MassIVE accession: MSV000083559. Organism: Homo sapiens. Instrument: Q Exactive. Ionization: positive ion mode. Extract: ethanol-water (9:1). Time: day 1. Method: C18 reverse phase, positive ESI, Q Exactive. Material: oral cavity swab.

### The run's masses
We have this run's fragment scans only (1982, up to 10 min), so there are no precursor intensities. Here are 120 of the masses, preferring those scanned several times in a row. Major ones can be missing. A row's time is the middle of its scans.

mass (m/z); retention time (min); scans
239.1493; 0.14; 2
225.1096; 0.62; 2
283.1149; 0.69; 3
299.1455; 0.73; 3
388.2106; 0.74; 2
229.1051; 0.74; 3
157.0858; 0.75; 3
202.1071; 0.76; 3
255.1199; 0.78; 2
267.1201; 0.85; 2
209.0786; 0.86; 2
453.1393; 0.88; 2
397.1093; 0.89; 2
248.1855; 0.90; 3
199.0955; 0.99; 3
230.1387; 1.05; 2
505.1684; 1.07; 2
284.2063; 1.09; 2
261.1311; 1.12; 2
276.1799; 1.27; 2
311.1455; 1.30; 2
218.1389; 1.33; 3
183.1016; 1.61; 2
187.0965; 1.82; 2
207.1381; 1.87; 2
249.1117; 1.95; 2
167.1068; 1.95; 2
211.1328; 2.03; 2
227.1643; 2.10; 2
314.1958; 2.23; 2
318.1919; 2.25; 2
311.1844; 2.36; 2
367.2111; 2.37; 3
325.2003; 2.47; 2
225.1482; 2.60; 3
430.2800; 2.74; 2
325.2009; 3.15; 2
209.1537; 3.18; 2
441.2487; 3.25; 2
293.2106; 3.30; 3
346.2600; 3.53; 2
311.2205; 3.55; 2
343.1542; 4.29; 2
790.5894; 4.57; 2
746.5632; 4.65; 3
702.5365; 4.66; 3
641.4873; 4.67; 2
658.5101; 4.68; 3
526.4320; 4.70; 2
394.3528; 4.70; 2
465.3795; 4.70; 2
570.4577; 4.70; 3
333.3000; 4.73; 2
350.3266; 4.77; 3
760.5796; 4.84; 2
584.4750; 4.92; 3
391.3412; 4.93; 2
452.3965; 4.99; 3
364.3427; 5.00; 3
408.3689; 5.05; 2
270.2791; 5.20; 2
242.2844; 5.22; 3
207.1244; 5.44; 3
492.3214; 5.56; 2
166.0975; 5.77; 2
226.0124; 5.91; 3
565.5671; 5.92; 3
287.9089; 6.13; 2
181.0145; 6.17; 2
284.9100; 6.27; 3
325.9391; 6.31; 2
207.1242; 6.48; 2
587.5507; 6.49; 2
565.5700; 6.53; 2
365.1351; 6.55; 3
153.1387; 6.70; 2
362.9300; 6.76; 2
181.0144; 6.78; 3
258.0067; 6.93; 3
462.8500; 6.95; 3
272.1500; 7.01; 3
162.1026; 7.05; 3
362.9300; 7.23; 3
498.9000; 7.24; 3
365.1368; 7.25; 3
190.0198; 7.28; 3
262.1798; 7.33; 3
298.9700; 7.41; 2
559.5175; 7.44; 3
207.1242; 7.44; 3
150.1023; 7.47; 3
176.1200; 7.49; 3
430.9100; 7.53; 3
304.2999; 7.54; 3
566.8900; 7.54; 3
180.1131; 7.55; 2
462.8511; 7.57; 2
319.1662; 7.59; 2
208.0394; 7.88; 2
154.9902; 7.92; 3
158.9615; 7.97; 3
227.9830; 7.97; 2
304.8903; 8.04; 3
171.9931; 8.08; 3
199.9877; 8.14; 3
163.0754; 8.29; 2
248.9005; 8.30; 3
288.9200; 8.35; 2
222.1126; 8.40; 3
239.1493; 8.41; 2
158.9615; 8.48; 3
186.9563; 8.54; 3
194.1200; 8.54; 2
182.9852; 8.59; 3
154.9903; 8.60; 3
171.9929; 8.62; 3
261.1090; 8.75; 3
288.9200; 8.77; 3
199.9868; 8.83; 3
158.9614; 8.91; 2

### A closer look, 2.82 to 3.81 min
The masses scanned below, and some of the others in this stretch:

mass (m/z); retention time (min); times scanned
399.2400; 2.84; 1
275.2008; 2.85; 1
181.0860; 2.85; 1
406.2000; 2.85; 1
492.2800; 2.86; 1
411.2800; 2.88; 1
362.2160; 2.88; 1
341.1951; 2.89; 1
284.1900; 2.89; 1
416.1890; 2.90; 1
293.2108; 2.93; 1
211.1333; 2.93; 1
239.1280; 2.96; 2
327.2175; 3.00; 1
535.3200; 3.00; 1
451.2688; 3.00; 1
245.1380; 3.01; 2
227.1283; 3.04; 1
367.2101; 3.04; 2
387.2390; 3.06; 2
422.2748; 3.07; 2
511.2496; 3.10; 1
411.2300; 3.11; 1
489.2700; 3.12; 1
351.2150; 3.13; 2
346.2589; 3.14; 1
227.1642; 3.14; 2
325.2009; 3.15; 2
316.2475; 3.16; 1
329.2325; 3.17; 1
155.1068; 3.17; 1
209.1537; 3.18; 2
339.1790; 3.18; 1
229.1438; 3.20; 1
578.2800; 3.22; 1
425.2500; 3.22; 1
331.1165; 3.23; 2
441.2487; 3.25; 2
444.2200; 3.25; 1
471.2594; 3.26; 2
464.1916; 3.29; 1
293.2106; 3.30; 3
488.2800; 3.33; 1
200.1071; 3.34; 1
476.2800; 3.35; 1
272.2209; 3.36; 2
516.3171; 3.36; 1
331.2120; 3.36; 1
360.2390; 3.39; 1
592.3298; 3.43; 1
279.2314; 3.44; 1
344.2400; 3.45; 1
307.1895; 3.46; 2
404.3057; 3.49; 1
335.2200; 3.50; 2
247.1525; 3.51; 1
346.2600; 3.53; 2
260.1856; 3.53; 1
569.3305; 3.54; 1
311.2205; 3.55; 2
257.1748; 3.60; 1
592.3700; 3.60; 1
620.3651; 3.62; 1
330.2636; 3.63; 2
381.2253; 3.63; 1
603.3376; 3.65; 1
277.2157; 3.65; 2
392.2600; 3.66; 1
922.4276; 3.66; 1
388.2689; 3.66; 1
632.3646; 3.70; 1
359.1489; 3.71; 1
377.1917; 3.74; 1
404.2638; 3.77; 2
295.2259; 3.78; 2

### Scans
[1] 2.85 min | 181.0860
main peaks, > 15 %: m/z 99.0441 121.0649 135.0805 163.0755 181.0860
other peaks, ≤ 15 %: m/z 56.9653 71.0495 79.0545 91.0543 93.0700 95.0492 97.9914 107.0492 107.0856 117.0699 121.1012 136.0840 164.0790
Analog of Phloroglucinol (Oc1cc(O)cc(O)c1); mass difference +54.0470, +C4H6. Likely C10H12O3, observed as [M+H]+. The link is tentative.
Peak formulas, by exact mass: 71.0495 C4H7O+; 99.0441 C5H7O2+; 107.0856 C8H11+; 121.0649 C8H9O+; 135.0805 C9H11O+; 163.0755 C10H11O2+; 181.0860 C10H13O3+ (precursor)

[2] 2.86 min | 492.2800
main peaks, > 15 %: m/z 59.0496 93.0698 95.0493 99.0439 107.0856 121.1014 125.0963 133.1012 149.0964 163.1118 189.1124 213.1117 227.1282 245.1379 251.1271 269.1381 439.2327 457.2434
The ion is C23H42NO10+. Confidence 0.93.
Peak formulas, by exact mass: 59.0496 C3H7O+; 93.0698 C7H9+; 95.0493 C6H7O+; 99.0439 C5H7O2+; 107.0856 C8H11+; 121.1014 C9H13+; 125.0963 C8H13O+; 133.1012 C10H13+; 149.0964 C10H13O+; 163.1118 C11H15O+; 189.1124 C9H17O4+; 213.1117 C11H17O4+; 227.1282 C12H19O4+; 245.1379 C12H21O5+; 251.1271 C14H19O4+; 269.1381 C14H21O5+; 439.2327 C23H35O8+; 457.2434 C23H37O9+

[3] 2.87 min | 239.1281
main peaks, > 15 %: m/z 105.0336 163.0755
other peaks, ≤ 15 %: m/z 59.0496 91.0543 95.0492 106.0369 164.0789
C13H19O4+; most likely C13H18O4 as [M+H]+. No structure assigned. Confidence 0.97. Class: Benzene and substituted derivatives.
Peak formulas, by exact mass: 105.0336 C7H5O+; 163.0755 C10H11O2+

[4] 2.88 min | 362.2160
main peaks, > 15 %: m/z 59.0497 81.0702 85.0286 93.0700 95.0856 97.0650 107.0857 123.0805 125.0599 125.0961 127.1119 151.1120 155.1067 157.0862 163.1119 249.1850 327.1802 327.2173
C17H32NO7+; most likely C17H28O7 as [M+NH4]+. No structure assigned. Confidence 0.92.
Candidates for C17H28O7 [M+NH4]+, with the chance of each: Monic acid A, CC(=CC(=O)O)CC1OCC(CC2OC2C(C)C(C)O)C(O)C1O 28%; not listed 72%
Peak formulas, by exact mass: 59.0497 C3H7O+; 81.0702 C6H9+; 85.0286 C4H5O2+; 93.0700 C7H9+; 95.0856 C7H11+; 97.0650 C6H9O+; 107.0857 C8H11+; 123.0805 C8H11O+; 125.0599 C7H9O2+; 125.0961 C8H13O+; 127.1119 C8H15O+; 151.1120 C10H15O+; 155.1067 C9H15O2+; 157.0862 C8H13O3+; 163.1119 C11H15O+; 249.1850 C16H25O2+; 327.1802 C17H27O6+

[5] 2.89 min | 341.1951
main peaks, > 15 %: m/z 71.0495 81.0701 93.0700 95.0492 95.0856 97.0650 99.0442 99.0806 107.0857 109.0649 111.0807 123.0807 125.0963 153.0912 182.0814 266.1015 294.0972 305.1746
The ion is C18H29O6+. Confidence 0.95.
Peak formulas, by exact mass: 71.0495 C4H7O+; 81.0701 C6H9+; 93.0700 C7H9+; 95.0492 C6H7O+; 95.0856 C7H11+; 97.0650 C6H9O+; 99.0442 C5H7O2+; 99.0806 C6H11O+; 107.0857 C8H11+; 109.0649 C7H9O+; 111.0807 C7H11O+; 123.0807 C8H11O+; 125.0963 C8H13O+; 153.0912 C9H13O2+; 305.1746 C18H25O4+

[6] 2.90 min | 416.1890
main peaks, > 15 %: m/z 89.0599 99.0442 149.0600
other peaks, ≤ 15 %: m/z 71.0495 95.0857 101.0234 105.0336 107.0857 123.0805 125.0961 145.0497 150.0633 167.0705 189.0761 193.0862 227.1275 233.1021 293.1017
C19H30NO9+; most likely C19H26O9 as [M+NH4]+. No structure assigned. Confidence 0.94. Class: Benzene and substituted derivatives.
Candidates for C19H26O9 [M+NH4]+, with the chance of each: O=C(CCC(=O)OCCOCCOC(=O)c1ccccc1)OCCOCCO (in silico) 11%; not listed 89%
Peak formulas, by exact mass: 71.0495 C4H7O+; 89.0599 C4H9O2+; 99.0442 C5H7O2+; 105.0336 C7H5O+; 125.0961 C8H13O+; 145.0497 C6H9O4+; 149.0600 C9H9O2+; 167.0705 C9H11O3+; 189.0761 C8H13O5+; 193.0862 C11H13O3+; 233.1021 C10H17O6+

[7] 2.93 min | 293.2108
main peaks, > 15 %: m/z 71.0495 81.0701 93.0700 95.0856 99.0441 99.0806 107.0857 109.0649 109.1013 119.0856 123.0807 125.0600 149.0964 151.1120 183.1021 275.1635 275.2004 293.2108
The ion is C18H29O3+. Confidence 0.96.
Peak formulas, by exact mass: 71.0495 C4H7O+; 81.0701 C6H9+; 93.0700 C7H9+; 95.0856 C7H11+; 99.0441 C5H7O2+; 99.0806 C6H11O+; 107.0857 C8H11+; 109.0649 C7H9O+; 109.1013 C8H13+; 119.0856 C9H11+; 123.0807 C8H11O+; 125.0600 C7H9O2+; 149.0964 C10H13O+; 151.1120 C10H15O+; 183.1021 C10H15O3+; 275.2004 C18H27O2+; 293.2108 C18H29O3+ (precursor)

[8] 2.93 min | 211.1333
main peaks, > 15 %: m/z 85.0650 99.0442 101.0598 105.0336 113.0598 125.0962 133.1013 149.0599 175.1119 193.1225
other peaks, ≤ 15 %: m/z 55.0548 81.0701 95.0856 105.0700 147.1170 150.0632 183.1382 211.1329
The ion is C12H19O3+. Confidence 1.00.
Peak formulas, by exact mass: 55.0548 C4H7+; 81.0701 C6H9+; 85.0650 C5H9O+; 95.0856 C7H11+; 99.0442 C5H7O2+; 101.0598 C5H9O2+; 105.0336 C7H5O+; 105.0700 C8H9+; 113.0598 C6H9O2+; 125.0962 C8H13O+; 133.1013 C10H13+; 147.1170 C11H15+; 149.0599 C9H9O2+; 175.1119 C12H15O+; 183.1382 C11H19O2+; 193.1225 C12H17O2+; 211.1329 C12H19O3+ (precursor)

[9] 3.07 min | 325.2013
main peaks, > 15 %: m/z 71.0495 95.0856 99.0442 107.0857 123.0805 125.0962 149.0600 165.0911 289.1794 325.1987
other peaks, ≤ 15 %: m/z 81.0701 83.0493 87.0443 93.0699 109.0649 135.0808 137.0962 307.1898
The ion is C18H29O5+. Confidence 1.00.
Peak formulas, by exact mass: 71.0495 C4H7O+; 81.0701 C6H9+; 83.0493 C5H7O+; 87.0443 C4H7O2+; 93.0699 C7H9+; 95.0856 C7H11+; 99.0442 C5H7O2+; 107.0857 C8H11+; 109.0649 C7H9O+; 123.0805 C8H11O+; 125.0962 C8H13O+; 135.0808 C9H11O+; 137.0962 C9H13O+; 149.0600 C9H9O2+; 165.0911 C10H13O2+; 289.1794 C18H25O3+; 307.1898 C18H27O4+; 325.1987 C18H29O5+ (precursor)

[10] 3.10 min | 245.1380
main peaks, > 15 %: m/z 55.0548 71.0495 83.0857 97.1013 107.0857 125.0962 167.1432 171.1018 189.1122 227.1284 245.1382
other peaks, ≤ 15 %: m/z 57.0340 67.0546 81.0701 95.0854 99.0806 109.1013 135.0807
The ion is C12H21O5+. Confidence 1.00.
Peak formulas, by exact mass: 55.0548 C4H7+; 57.0340 C3H5O+; 67.0546 C5H7+; 71.0495 C4H7O+; 81.0701 C6H9+; 83.0857 C6H11+; 95.0854 C7H11+; 97.1013 C7H13+; 99.0806 C6H11O+; 107.0857 C8H11+; 109.1013 C8H13+; 125.0962 C8H13O+; 135.0807 C9H11O+; 167.1432 C11H19O+; 171.1018 C9H15O3+; 189.1122 C9H17O4+; 227.1284 C12H19O4+; 245.1382 C12H21O5+ (precursor)

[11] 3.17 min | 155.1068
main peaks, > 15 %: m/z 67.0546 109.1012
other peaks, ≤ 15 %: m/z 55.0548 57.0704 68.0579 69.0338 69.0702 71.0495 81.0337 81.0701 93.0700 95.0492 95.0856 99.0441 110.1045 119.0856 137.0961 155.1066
The ion is C9H15O2+. Confidence 1.00.
Peak formulas, by exact mass: 55.0548 C4H7+; 67.0546 C5H7+; 69.0338 C4H5O+; 69.0702 C5H9+; 81.0337 C5H5O+; 81.0701 C6H9+; 93.0700 C7H9+; 95.0492 C6H7O+; 95.0856 C7H11+; 99.0441 C5H7O2+; 109.1012 C8H13+; 137.0961 C9H13O+; 155.1066 C9H15O2+ (precursor)

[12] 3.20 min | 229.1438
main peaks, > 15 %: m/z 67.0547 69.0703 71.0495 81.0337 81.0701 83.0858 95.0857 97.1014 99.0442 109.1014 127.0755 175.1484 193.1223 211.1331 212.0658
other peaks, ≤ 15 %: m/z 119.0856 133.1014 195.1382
The ion is C12H21O4+. Confidence 1.00.
Peak formulas, by exact mass: 67.0547 C5H7+; 69.0703 C5H9+; 71.0495 C4H7O+; 81.0337 C5H5O+; 81.0701 C6H9+; 83.0858 C6H11+; 95.0857 C7H11+; 97.1014 C7H13+; 99.0442 C5H7O2+; 109.1014 C8H13+; 119.0856 C9H11+; 127.0755 C7H11O2+; 133.1014 C10H13+; 193.1223 C12H17O2+; 211.1331 C12H19O3+

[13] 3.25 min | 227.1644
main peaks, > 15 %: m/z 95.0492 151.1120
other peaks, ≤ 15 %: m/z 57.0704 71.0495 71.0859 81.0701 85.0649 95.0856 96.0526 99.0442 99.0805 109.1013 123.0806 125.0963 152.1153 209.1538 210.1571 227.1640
The ion is C13H23O3+. Confidence 1.00.
Peak formulas, by exact mass: 95.0492 C6H7O+; 151.1120 C10H15O+; 209.1538 C13H21O2+; 227.1640 C13H23O3+ (precursor)

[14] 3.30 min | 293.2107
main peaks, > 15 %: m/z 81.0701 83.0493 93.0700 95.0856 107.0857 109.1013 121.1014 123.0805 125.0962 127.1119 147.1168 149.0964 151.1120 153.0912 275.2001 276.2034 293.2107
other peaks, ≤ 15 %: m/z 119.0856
The ion is C18H29O3+. Confidence 1.00.
Peak formulas, by exact mass: 81.0701 C6H9+; 83.0493 C5H7O+; 93.0700 C7H9+; 95.0856 C7H11+; 107.0857 C8H11+; 109.1013 C8H13+; 119.0856 C9H11+; 121.1014 C9H13+; 123.0805 C8H11O+; 125.0962 C8H13O+; 127.1119 C8H15O+; 147.1168 C11H15+; 149.0964 C10H13O+; 151.1120 C10H15O+; 153.0912 C9H13O2+; 275.2001 C18H27O2+; 293.2107 C18H29O3+ (precursor)

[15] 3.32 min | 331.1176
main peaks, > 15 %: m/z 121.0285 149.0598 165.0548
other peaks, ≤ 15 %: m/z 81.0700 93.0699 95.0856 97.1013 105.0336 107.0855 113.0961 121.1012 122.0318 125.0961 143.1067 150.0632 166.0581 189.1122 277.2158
C18H19O6+; most likely C18H18O6 as [M+H]+. No structure assigned. Confidence 0.98. Class: Benzene and substituted derivatives.
Candidates for C18H18O6 [M+H]+, with the chance of each: O=C(OCCOCCOC(=O)c1ccc(O)cc1)c1ccccc1 (in silico) 15%; O=C(OCCOCCOC(=O)c1ccccc1O)c1ccccc1 (in silico) 3%; not listed 82%
Peak formulas, by exact mass: 105.0336 C7H5O+; 121.0285 C7H5O2+; 149.0598 C9H9O2+; 165.0548 C9H9O3+

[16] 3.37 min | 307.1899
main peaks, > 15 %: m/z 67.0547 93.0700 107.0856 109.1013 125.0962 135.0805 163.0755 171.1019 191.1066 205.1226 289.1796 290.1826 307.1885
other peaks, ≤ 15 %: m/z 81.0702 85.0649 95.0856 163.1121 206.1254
The ion is C18H27O4+. Confidence 1.00.
Peak formulas, by exact mass: 67.0547 C5H7+; 81.0702 C6H9+; 85.0649 C5H9O+; 93.0700 C7H9+; 95.0856 C7H11+; 107.0856 C8H11+; 109.1013 C8H13+; 125.0962 C8H13O+; 135.0805 C9H11O+; 163.0755 C10H11O2+; 163.1121 C11H15O+; 171.1019 C9H15O3+; 191.1066 C12H15O2+; 205.1226 C13H17O2+; 289.1796 C18H25O3+; 307.1885 C18H27O4+ (precursor)

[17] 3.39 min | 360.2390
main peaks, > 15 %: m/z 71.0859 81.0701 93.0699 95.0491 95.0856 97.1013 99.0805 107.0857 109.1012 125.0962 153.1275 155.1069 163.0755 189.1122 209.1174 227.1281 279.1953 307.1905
A weak lead: FA 18:3;O4, C18H30O6, [M+NH4]+. Confidence 0.57.
Peak formulas, by exact mass: 71.0859 C5H11+; 81.0701 C6H9+; 93.0699 C7H9+; 95.0491 C6H7O+; 95.0856 C7H11+; 97.1013 C7H13+; 99.0805 C6H11O+; 107.0857 C8H11+; 109.1012 C8H13+; 125.0962 C8H13O+; 153.1275 C10H17O+; 155.1069 C9H15O2+; 163.0755 C10H11O2+; 189.1122 C9H17O4+; 227.1281 C12H19O4+; 279.1953 C17H27O3+; 307.1905 C18H27O4+

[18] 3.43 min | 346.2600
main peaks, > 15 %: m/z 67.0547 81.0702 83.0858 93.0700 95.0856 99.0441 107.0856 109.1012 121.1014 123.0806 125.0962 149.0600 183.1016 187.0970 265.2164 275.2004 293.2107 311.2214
C18H36NO5+; most likely C18H32O5 as [M+NH4]+. No structure assigned. Confidence 0.99.
Peak formulas, by exact mass: 67.0547 C5H7+; 81.0702 C6H9+; 83.0858 C6H11+; 93.0700 C7H9+; 95.0856 C7H11+; 99.0441 C5H7O2+; 107.0856 C8H11+; 109.1012 C8H13+; 121.1014 C9H13+; 123.0806 C8H11O+; 125.0962 C8H13O+; 149.0600 C9H9O2+; 183.1016 C10H15O3+; 187.0970 C9H15O4+; 265.2164 C17H29O2+; 275.2004 C18H27O2+; 293.2107 C18H29O3+; 311.2214 C18H31O4+

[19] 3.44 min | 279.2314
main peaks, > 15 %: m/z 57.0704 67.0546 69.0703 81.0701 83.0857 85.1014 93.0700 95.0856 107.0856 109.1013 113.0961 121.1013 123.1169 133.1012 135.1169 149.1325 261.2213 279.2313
The ion is C18H31O2+. Confidence 1.00. Class: Fatty Acyls.
Peak formulas, by exact mass: 57.0704 C4H9+; 67.0546 C5H7+; 69.0703 C5H9+; 81.0701 C6H9+; 83.0857 C6H11+; 85.1014 C6H13+; 93.0700 C7H9+; 95.0856 C7H11+; 107.0856 C8H11+; 109.1013 C8H13+; 113.0961 C7H13O+; 121.1013 C9H13+; 123.1169 C9H15+; 133.1012 C10H13+; 135.1169 C10H15+; 149.1325 C11H17+; 261.2213 C18H29O+; 279.2313 C18H31O2+ (precursor)

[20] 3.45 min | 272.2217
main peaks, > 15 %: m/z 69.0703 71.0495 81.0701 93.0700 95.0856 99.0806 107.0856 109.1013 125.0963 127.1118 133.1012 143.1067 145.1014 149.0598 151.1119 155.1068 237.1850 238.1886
C15H30NO3+; most likely C15H26O3 as [M+NH4]+. No structure assigned. Confidence 0.99.
Peak formulas, by exact mass: 69.0703 C5H9+; 71.0495 C4H7O+; 81.0701 C6H9+; 93.0700 C7H9+; 95.0856 C7H11+; 99.0806 C6H11O+; 107.0856 C8H11+; 109.1013 C8H13+; 125.0963 C8H13O+; 127.1118 C8H15O+; 133.1012 C10H13+; 143.1067 C8H15O2+; 145.1014 C11H13+; 155.1068 C9H15O2+; 237.1850 C15H25O2+

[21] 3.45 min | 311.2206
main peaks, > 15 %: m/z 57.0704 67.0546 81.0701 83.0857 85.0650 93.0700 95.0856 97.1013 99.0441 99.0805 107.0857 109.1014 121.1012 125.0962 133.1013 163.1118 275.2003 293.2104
Elutes with scan 18, and together they fit one molecule, C18H32O5, as [M+NH4]+ there and [M+H-H2O]+ here. The ion is then C18H31O4+.
Peak formulas, by exact mass: 57.0704 C4H9+; 67.0546 C5H7+; 81.0701 C6H9+; 83.0857 C6H11+; 85.0650 C5H9O+; 93.0700 C7H9+; 95.0856 C7H11+; 97.1013 C7H13+; 99.0441 C5H7O2+; 99.0805 C6H11O+; 107.0857 C8H11+; 109.1014 C8H13+; 121.1012 C9H13+; 125.0962 C8H13O+; 133.1013 C10H13+; 163.1118 C11H15O+; 275.2003 C18H27O2+; 293.2104 C18H29O3+

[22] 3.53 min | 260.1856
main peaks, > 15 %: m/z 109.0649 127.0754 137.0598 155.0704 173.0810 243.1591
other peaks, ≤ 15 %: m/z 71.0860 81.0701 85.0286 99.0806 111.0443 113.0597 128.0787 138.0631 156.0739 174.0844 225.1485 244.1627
C13H26NO4+; most likely C13H22O4 as [M+NH4]+. No structure assigned. Confidence 0.98.
Peak formulas, by exact mass: 81.0701 C6H9+; 109.0649 C7H9O+; 111.0443 C6H7O2+; 127.0754 C7H11O2+; 137.0598 C8H9O2+; 173.0810 C8H13O4+; 225.1485 C13H21O3+; 243.1591 C13H23O4+

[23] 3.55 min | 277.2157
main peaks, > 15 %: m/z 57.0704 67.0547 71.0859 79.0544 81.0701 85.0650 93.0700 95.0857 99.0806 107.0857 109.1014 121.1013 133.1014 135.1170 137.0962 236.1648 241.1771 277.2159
The ion is C18H29O2+. Confidence 1.00.
Peak formulas, by exact mass: 57.0704 C4H9+; 67.0547 C5H7+; 71.0859 C5H11+; 79.0544 C6H7+; 81.0701 C6H9+; 85.0650 C5H9O+; 93.0700 C7H9+; 95.0857 C7H11+; 99.0806 C6H11O+; 107.0857 C8H11+; 109.1014 C8H13+; 121.1013 C9H13+; 133.1014 C10H13+; 135.1170 C10H15+; 137.0962 C9H13O+; 277.2159 C18H29O2+ (precursor)

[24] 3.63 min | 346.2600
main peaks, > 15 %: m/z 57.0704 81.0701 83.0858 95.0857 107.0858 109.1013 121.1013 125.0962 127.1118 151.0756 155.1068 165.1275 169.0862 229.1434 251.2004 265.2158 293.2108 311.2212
C18H36NO5+; most likely C18H32O5 as [M+NH4]+. No structure assigned. Confidence 0.98.
Peak formulas, by exact mass: 57.0704 C4H9+; 81.0701 C6H9+; 83.0858 C6H11+; 95.0857 C7H11+; 107.0858 C8H11+; 109.1013 C8H13+; 121.1013 C9H13+; 125.0962 C8H13O+; 127.1118 C8H15O+; 151.0756 C9H11O2+; 155.1068 C9H15O2+; 165.1275 C11H17O+; 169.0862 C9H13O3+; 229.1434 C12H21O4+; 251.2004 C16H27O2+; 265.2158 C17H29O2+; 293.2108 C18H29O3+; 311.2212 C18H31O4+

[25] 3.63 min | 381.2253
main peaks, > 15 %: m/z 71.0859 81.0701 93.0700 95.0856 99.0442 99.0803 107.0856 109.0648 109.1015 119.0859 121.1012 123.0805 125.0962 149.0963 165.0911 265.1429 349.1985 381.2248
The ion is C19H34NaO6+. Another ion of the same compound would help confirm this. Confidence 0.91.
Peak formulas, by exact mass: 71.0859 C5H11+; 81.0701 C6H9+; 93.0700 C7H9+; 95.0856 C7H11+; 99.0442 C5H7O2+; 99.0803 C6H11O+; 107.0856 C8H11+; 109.0648 C7H9O+; 109.1015 C8H13+; 119.0859 C9H11+; 121.1012 C9H13+; 123.0805 C8H11O+; 125.0962 C8H13O+; 149.0963 C10H13O+; 165.0911 C10H13O2+; 265.1429 C13H22NaO4+; 349.1985 C18H30NaO5+; 381.2248 C19H34NaO6+ (precursor)

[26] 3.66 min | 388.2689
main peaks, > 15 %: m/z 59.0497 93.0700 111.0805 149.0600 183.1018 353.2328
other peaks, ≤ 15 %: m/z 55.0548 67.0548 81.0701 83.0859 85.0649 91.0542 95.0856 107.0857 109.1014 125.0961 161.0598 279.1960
C20H38NO6+; most likely C20H34O6 as [M+NH4]+. No structure assigned. Confidence 0.88.
Peak formulas, by exact mass: 55.0548 C4H7+; 59.0497 C3H7O+; 67.0548 C5H7+; 81.0701 C6H9+; 83.0859 C6H11+; 85.0649 C5H9O+; 91.0542 C7H7+; 93.0700 C7H9+; 95.0856 C7H11+; 107.0857 C8H11+; 109.1014 C8H13+; 111.0805 C7H11O+; 125.0961 C8H13O+; 149.0600 C9H9O2+; 161.0598 C10H9O2+; 183.1018 C10H15O3+; 279.1960 C17H27O3+; 353.2328 C20H33O5+

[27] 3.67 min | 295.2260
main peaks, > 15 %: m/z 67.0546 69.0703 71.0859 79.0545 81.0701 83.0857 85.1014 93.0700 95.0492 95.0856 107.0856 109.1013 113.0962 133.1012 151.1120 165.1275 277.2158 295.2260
The ion is C18H31O3+. Confidence 1.00.
Peak formulas, by exact mass: 67.0546 C5H7+; 69.0703 C5H9+; 71.0859 C5H11+; 79.0545 C6H7+; 81.0701 C6H9+; 83.0857 C6H11+; 85.1014 C6H13+; 93.0700 C7H9+; 95.0492 C6H7O+; 95.0856 C7H11+; 107.0856 C8H11+; 109.1013 C8H13+; 113.0962 C7H13O+; 133.1012 C10H13+; 151.1120 C10H15O+; 165.1275 C11H17O+; 277.2158 C18H29O2+; 295.2260 C18H31O3+ (precursor)

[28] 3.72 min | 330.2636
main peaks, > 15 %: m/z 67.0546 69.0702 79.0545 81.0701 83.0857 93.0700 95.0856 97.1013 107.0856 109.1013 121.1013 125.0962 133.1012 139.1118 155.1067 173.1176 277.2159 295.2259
C18H36NO4+; most likely C18H32O4 as [M+NH4]+. No structure assigned. Confidence 0.99.
Peak formulas, by exact mass: 67.0546 C5H7+; 69.0702 C5H9+; 79.0545 C6H7+; 81.0701 C6H9+; 83.0857 C6H11+; 93.0700 C7H9+; 95.0856 C7H11+; 97.1013 C7H13+; 107.0856 C8H11+; 109.1013 C8H13+; 121.1013 C9H13+; 125.0962 C8H13O+; 133.1012 C10H13+; 139.1118 C9H15O+; 155.1067 C9H15O2+; 173.1176 C9H17O3+; 277.2159 C18H29O2+; 295.2259 C18H31O3+

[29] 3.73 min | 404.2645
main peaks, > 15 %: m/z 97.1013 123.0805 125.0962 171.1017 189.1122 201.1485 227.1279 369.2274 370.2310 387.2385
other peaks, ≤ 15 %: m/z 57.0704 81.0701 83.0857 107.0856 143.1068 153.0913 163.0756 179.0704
C20H38NO7+; most likely C20H34O7 as [M+NH4]+. No structure assigned. Confidence 0.96.
Peak formulas, by exact mass: 57.0704 C4H9+; 81.0701 C6H9+; 83.0857 C6H11+; 97.1013 C7H13+; 107.0856 C8H11+; 123.0805 C8H11O+; 125.0962 C8H13O+; 143.1068 C8H15O2+; 153.0913 C9H13O2+; 163.0756 C10H11O2+; 171.1017 C9H15O3+; 179.0704 C10H11O3+; 189.1122 C9H17O4+; 201.1485 C11H21O3+; 227.1279 C12H19O4+; 369.2274 C20H33O6+; 387.2385 C20H35O7+

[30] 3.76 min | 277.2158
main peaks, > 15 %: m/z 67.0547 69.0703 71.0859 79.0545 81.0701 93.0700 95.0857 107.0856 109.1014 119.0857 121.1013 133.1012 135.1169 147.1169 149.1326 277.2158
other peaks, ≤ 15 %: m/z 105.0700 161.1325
Appears at about the same time as scan 28, and the two masses fit one molecule, C18H32O4, as [M+NH4]+ there and [M+H-2H2O]+ here. So this ion is probably C18H29O2+.
Peak formulas, by exact mass: 67.0547 C5H7+; 69.0703 C5H9+; 71.0859 C5H11+; 79.0545 C6H7+; 81.0701 C6H9+; 93.0700 C7H9+; 95.0857 C7H11+; 105.0700 C8H9+; 107.0856 C8H11+; 109.1014 C8H13+; 119.0857 C9H11+; 121.1013 C9H13+; 133.1012 C10H13+; 135.1169 C10H15+; 147.1169 C11H15+; 149.1326 C11H17+; 161.1325 C12H17+; 277.2158 C18H29O2+ (precursor)

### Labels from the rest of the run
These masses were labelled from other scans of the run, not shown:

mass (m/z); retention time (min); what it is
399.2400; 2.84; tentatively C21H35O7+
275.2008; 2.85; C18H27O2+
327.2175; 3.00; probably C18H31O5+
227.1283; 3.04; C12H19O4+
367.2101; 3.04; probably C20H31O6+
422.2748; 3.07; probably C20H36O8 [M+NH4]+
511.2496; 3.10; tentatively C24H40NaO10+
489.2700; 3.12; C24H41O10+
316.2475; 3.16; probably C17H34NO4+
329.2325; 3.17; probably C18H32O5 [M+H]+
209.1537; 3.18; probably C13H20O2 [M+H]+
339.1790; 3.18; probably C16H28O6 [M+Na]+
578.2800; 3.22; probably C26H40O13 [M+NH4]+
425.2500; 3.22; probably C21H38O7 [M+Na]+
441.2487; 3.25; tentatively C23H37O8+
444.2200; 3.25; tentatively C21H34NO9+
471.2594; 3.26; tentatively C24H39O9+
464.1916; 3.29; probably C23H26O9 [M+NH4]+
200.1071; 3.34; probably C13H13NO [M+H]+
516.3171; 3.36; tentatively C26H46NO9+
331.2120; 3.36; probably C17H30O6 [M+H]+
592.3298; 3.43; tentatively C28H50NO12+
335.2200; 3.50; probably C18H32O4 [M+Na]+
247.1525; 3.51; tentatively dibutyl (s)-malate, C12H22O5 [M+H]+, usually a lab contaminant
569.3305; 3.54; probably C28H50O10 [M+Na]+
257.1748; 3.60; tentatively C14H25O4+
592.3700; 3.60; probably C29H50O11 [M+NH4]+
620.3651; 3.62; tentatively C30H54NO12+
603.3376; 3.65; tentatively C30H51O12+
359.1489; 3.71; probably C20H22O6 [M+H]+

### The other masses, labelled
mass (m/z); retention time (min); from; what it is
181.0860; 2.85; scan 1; probably C10H12O3 [M+H]+
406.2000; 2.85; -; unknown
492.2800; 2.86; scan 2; C23H42NO10+
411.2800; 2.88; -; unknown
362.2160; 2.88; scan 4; probably C17H28O7 [M+NH4]+
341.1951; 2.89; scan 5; C18H29O6+
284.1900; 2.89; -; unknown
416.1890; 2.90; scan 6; probably C19H26O9 [M+NH4]+
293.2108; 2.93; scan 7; C18H29O3+
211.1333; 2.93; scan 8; C12H19O3+
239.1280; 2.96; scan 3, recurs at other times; probably C13H18O4 [M+H]+ (perhaps background, or a peak's tail)
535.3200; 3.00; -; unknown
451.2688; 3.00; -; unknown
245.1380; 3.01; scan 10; C12H21O5+
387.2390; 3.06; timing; probably [M+H-H2O]+ of the molecule that gives 422.2748 (C20H36O8)
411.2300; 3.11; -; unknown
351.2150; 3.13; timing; probably [M+Na]+ of the molecule that gives 329.2325 (C18H32O5)
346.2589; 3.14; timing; probably [M+NH4]+ of the molecule that gives 329.2325 (C18H32O5)
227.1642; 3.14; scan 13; C13H23O3+
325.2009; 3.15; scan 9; C18H29O5+
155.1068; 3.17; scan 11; C9H15O2+
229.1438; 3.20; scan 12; C12H21O4+
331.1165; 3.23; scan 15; probably C18H18O6 [M+H]+
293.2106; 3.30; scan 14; C18H29O3+
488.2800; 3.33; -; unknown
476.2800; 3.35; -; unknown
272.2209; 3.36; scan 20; probably C15H26O3 [M+NH4]+
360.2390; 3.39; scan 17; tentatively FA 18:3;O4, C18H30O6 [M+NH4]+
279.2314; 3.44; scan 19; C18H31O2+
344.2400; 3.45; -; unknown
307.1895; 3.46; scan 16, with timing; probably [M+H-2H2O]+ of the molecule that gives 360.2390 (tentatively FA 18:3;O4)
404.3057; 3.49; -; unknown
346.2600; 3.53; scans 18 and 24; probably C18H32O5 [M+NH4]+
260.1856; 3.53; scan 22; probably C13H22O4 [M+NH4]+
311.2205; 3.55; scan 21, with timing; probably [M+H-H2O]+ of the molecule that gives 346.2600 (C18H32O5)
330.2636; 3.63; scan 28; probably C18H32O4 [M+NH4]+
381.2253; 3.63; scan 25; probably C19H34NaO6+
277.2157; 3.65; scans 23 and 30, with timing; probably [M+H-2H2O]+ of the molecule that gives 330.2636 (C18H32O4)
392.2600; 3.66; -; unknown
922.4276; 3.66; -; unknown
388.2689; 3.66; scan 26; probably C20H34O6 [M+NH4]+
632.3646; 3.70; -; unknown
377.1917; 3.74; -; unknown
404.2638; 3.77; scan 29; probably C20H34O7 [M+NH4]+
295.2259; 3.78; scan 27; C18H31O3+

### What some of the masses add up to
- At 3.07 min, 2 masses probably come from one molecule, C20H36O8: 422.2748 [M+NH4]+ and 387.2390 [M+H-H2O]+.
- At 3.17 min, 3 masses probably come from one molecule, C18H32O5: 329.2325 [M+H]+, 351.2150 [M+Na]+ and 346.2589 [M+NH4]+.
- At 3.39 min, 2 masses probably come from one molecule, tentatively FA 18:3;O4 (C18H30O6): 360.2390 [M+NH4]+ and 307.1895 [M+H-2H2O]+.
- At 3.53 min, 2 masses probably come from one molecule, C18H32O5: 346.2600 [M+NH4]+ and 311.2205 [M+H-H2O]+.
- At 3.63 min, 2 masses probably come from one molecule, C18H32O4: 330.2636 [M+NH4]+ and 277.2157 [M+H-2H2O]+.